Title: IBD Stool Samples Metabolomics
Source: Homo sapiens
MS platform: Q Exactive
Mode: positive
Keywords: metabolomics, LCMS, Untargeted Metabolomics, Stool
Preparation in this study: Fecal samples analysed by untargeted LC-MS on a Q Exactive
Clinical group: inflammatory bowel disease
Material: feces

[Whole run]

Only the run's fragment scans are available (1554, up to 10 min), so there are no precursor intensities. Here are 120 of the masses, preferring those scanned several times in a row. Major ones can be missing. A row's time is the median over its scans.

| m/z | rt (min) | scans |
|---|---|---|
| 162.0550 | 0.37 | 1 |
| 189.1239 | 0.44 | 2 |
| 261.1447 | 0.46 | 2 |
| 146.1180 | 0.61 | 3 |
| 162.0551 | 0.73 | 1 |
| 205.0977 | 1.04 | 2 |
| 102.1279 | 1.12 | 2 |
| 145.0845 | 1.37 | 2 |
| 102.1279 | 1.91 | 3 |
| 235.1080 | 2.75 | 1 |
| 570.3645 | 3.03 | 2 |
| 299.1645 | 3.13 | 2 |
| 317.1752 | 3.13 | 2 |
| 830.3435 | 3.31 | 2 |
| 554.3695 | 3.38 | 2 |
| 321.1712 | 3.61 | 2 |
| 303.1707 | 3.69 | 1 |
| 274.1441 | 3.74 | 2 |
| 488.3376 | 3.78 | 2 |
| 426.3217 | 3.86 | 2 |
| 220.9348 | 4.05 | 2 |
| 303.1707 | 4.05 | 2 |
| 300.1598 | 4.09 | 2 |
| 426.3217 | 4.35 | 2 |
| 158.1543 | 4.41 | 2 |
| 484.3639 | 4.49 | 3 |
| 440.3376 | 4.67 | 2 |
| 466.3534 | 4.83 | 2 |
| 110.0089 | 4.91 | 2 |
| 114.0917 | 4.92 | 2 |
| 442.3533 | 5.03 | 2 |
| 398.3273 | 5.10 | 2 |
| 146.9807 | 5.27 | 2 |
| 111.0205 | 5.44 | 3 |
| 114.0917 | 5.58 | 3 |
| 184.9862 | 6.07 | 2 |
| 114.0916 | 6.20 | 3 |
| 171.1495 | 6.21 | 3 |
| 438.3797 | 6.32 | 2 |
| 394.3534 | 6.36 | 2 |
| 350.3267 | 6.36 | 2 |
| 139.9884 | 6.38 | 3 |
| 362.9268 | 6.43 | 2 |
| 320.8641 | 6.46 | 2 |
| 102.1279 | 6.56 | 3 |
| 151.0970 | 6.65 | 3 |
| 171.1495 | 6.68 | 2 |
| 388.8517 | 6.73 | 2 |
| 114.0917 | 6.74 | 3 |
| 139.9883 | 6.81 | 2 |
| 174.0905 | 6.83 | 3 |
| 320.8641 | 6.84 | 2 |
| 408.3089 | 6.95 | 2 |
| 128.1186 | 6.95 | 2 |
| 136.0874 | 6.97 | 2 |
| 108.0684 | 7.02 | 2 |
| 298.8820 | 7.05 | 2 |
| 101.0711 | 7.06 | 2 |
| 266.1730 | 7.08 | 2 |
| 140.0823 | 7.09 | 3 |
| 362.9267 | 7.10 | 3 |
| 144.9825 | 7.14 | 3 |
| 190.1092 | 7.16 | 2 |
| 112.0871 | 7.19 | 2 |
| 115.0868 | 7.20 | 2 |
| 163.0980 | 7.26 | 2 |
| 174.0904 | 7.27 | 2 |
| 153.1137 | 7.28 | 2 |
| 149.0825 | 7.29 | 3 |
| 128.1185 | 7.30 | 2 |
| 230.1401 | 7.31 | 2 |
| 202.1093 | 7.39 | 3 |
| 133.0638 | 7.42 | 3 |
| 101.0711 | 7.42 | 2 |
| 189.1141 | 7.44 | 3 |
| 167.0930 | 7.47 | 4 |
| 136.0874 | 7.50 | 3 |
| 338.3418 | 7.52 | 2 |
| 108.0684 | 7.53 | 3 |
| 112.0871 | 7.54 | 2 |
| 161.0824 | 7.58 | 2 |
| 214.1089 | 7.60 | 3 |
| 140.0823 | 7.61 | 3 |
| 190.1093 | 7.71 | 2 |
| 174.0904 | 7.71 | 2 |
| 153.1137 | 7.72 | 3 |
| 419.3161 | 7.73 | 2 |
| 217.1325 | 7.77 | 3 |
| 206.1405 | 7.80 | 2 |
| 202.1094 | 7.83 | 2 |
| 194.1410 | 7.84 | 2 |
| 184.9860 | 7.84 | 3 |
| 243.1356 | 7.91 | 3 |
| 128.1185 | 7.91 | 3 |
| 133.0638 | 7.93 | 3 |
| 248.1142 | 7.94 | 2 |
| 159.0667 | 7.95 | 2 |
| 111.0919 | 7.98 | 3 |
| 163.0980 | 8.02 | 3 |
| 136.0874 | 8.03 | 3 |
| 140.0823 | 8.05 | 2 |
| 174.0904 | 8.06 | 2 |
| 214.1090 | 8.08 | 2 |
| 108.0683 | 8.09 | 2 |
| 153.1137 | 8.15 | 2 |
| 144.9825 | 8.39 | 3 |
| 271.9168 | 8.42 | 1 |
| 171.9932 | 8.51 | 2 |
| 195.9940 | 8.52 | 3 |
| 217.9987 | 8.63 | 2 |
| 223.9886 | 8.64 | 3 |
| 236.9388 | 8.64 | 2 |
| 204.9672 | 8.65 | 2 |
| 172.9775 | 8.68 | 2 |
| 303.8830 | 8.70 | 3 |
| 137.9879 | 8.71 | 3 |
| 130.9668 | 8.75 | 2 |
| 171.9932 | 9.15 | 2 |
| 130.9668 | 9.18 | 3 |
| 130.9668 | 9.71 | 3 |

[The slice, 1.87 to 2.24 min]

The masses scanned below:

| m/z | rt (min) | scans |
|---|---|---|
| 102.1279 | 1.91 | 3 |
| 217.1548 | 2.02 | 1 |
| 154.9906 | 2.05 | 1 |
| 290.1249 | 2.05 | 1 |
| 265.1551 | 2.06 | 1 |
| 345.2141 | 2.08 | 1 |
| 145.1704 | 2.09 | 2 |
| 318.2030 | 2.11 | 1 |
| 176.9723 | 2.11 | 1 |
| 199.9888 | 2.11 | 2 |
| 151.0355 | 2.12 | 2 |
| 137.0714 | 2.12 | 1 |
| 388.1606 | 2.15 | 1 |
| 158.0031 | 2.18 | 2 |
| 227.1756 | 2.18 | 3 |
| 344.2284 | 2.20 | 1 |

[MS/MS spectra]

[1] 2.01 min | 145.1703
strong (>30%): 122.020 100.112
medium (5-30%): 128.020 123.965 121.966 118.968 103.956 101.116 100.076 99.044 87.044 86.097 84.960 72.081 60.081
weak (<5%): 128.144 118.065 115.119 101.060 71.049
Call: Peaks explained: 100.112 C6H14N+, 86.097 C5H12N+, 72.081 C4H10N+. Ion C8H21N2+, likely [M+H]+ of C8H20N2; structure open. Likely class: Organonitrogen compounds.

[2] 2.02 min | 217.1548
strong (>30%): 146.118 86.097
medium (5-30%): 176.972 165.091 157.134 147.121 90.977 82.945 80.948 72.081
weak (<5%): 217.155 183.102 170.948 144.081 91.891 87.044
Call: Fragment formulas: 146.118 C7H16NO2+, 86.097 C5H12N+. Ion C10H21N2O3+, likely [M+H]+ of C10H20N2O3; structure open.
Possible structures for C10H20N2O3 [M+H]+ (probability):
  0.07 COC(=O)C(CC(C)C)NC(=O)C(C)N (in silico)
  0.03 CCC(C)C(NC(=O)C(C)N)C(=O)OC (in silico)
  0.90 not listed

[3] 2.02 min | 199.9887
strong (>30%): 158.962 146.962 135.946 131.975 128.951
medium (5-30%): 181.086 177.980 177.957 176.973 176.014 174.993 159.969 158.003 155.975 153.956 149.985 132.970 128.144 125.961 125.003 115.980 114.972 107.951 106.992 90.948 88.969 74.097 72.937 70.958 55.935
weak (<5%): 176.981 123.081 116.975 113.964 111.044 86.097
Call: Reads as inorganic or metal-containing ion.

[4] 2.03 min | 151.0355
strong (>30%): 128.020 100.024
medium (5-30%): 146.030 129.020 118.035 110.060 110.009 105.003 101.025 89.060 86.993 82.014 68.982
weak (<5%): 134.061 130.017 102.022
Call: Probably not a sample metabolite as such: magnesium adduct ion, MgC5H7N2O2+.

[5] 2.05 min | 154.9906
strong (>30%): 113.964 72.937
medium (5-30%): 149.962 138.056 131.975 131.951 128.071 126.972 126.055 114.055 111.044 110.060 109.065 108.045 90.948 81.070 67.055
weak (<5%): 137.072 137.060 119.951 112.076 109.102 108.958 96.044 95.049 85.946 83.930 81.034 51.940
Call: Probably not a sample metabolite as such: iron adduct ion, FeC4H7N2O+.

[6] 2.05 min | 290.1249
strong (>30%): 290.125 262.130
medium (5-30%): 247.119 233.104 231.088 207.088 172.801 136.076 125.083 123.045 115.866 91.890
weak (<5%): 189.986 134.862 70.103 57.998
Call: Precursor loses CO to 262.130, HNCO to 247.119. Ion formula probably C13H16N5O3+. A better scan would help confirm this.

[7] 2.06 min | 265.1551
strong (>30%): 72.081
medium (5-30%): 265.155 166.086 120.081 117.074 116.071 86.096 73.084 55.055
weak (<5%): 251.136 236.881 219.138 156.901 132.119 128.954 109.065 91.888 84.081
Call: Peaks explained: 166.086 C9H12NO2+, 120.081 C8H10N+, 72.081 C4H10N+. Tentative: Valylphenylalanine (C14H20N2O3, [M+H]+), CC(C)C(N)C(=O)NC(Cc1ccccc1)C(=O)O, or a close isomer. Belongs to Organic acids and derivatives > Carboxylic acids and derivatives.

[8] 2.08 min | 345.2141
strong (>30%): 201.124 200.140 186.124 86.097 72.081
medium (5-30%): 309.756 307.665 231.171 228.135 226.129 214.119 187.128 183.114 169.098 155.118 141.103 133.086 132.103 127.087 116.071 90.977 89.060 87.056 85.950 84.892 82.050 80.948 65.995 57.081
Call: Assigned product ions: 201.124 C9H17N2O3+, 186.124 C8H16N3O2+, 86.097 C5H12N+, 72.081 C4H10N+. Ion C15H29N4O5+, likely [M+H]+ of C15H28N4O5; structure open.

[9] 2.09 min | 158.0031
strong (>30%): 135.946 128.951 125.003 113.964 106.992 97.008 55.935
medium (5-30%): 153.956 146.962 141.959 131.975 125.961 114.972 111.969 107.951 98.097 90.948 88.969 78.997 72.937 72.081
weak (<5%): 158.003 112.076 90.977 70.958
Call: Probably not a sample metabolite as such: iron adduct ion, FeC5H10O2+. A better scan would help confirm this.

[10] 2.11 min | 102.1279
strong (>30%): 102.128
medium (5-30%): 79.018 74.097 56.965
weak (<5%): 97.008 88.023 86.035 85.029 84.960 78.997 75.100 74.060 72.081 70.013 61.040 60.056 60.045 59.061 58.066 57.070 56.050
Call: Precursor loses C2H4 to 74.097, C2H7N to 57.070. Assigned ions: 74.097 C4H12N+, 72.081 C4H10N+, 58.066 C3H8N+, 57.070 C4H9+. Tentatively Triethylamine, CCN(CC)CC (C6H15N, [M+H]+).

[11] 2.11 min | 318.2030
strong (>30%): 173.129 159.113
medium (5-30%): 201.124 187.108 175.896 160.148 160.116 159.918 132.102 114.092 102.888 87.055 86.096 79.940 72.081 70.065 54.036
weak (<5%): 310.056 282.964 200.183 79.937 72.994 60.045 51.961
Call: Fragment formulas: 187.108 C8H15N2O3+, 173.129 C8H17N2O2+, 159.113 C7H15N2O2+, 87.055 C3H7N2O+, 86.096 C5H12N+, 72.081 C4H10N+. Ion C14H28N3O5+, likely [M+H]+ of C14H27N3O5; structure open. Likely class: Carboxylic acids and derivatives.
Possible structures for C14H27N3O5 [M+H]+ (probability):
  0.20 Ser-Val-Ile, CCC(C)C(NC(=O)C(NC(=O)C(N)CO)C(C)C)C(=O)O
  0.15 Ser-Val-Leu, CC(C)CC(NC(=O)C(NC(=O)C(N)CO)C(C)C)C(=O)O
  0.07 Ser-Leu-Val, CC(C)CC(NC(=O)C(N)CO)C(=O)NC(C(=O)O)C(C)C
  0.58 not listed

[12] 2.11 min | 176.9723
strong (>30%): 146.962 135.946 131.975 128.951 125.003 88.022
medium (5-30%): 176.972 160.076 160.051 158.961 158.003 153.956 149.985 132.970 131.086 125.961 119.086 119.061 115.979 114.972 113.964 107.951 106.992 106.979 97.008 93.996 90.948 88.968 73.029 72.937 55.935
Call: Reads as inorganic or metal-containing ion.

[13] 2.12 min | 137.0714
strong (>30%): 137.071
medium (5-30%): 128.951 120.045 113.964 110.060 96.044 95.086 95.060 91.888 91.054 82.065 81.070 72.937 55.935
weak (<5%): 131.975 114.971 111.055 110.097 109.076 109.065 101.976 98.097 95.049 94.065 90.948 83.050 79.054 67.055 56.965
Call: Fragments: 96.044 C5H6NO+, 95.060 C5H7N2+. Ion formula C7H9N2O+; adduct and structure open.

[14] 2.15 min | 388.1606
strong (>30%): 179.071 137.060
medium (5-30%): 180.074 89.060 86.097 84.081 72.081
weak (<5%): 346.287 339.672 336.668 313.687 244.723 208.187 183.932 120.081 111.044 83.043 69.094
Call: Fragments: 179.071 C10H11O3+, 137.060 C8H9O2+, 89.060 C4H9O2+. Ion C17H26NO9+, likely [M+NH4]+ of C17H22O9; structure open. Likely class: Organooxygen compounds.

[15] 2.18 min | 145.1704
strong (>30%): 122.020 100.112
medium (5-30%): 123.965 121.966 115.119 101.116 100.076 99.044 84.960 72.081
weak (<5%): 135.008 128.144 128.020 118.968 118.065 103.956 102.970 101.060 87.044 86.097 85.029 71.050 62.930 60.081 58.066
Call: Assigned product ions: 100.112 C6H14N+, 72.081 C4H10N+, 60.081 C3H10N+. Ion C8H21N2+, likely [M+H]+ of C8H20N2; structure open. Likely class: Organonitrogen compounds.

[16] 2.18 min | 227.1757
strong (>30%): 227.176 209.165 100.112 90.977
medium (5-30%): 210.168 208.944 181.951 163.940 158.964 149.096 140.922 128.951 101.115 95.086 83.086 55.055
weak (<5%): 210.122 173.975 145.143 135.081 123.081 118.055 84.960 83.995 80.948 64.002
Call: Precursor loses H2O to 209.165. Fragment formulas: 209.165 C12H21N2O+, 100.112 C6H14N+, 83.086 C6H11+, 55.055 C4H7+. Ion formula probably C12H23N2O2+.
Possible structures for C12H22N2O2 [M+H]+ (probability):
  0.24 1,8-diazacyclotetradecane-2,7-dione, O=C1CCCCC(=O)NCCCCCCN1
  0.76 not listed

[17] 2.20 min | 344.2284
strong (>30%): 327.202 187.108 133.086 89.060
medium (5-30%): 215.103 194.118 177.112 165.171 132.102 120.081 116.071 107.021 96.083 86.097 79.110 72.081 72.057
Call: Assigned ions: 327.202 C14H31O8+, 177.112 C8H17O4+, 133.086 C6H13O3+, 89.060 C4H9O2+. Ion formula C14H34NO8+; adduct and structure open. Likely class: Organooxygen compounds.

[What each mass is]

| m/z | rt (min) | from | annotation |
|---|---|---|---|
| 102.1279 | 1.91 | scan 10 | tentatively Triethylamine, C6H15N [M+H]+, usually a lab contaminant |
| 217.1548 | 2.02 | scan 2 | probably C10H20N2O3 [M+H]+ |
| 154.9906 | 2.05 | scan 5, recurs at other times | probably an iron adduct ion (perhaps background, or a peak's tail) |
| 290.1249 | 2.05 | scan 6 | tentatively C13H16N5O3+ |
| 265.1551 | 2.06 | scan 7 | tentatively Valylphenylalanine or an isomer, C14H20N2O3 [M+H]+ |
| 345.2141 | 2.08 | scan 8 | probably C15H28N4O5 [M+H]+ |
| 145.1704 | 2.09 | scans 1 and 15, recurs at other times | probably C8H20N2 [M+H]+ (perhaps background, or a peak's tail) |
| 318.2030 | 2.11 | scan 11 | probably C14H27N3O5 [M+H]+ |
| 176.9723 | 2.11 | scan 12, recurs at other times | probably an inorganic or metal-containing ion (perhaps background, or a peak's tail) |
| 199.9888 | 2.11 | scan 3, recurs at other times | probably an inorganic or metal-containing ion (perhaps background, or a peak's tail) |
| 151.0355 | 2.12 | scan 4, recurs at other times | probably a magnesium adduct ion (perhaps background, or a peak's tail) |
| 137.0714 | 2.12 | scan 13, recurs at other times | C7H9N2O+ (perhaps background, or a peak's tail) |
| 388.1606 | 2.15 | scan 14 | probably C17H22O9 [M+NH4]+ |
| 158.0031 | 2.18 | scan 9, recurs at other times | probably an iron adduct ion (perhaps background, or a peak's tail) |
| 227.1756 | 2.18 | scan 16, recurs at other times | tentatively C12H23N2O2+ (perhaps background, or a peak's tail) |
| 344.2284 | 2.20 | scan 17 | C14H34NO8+ |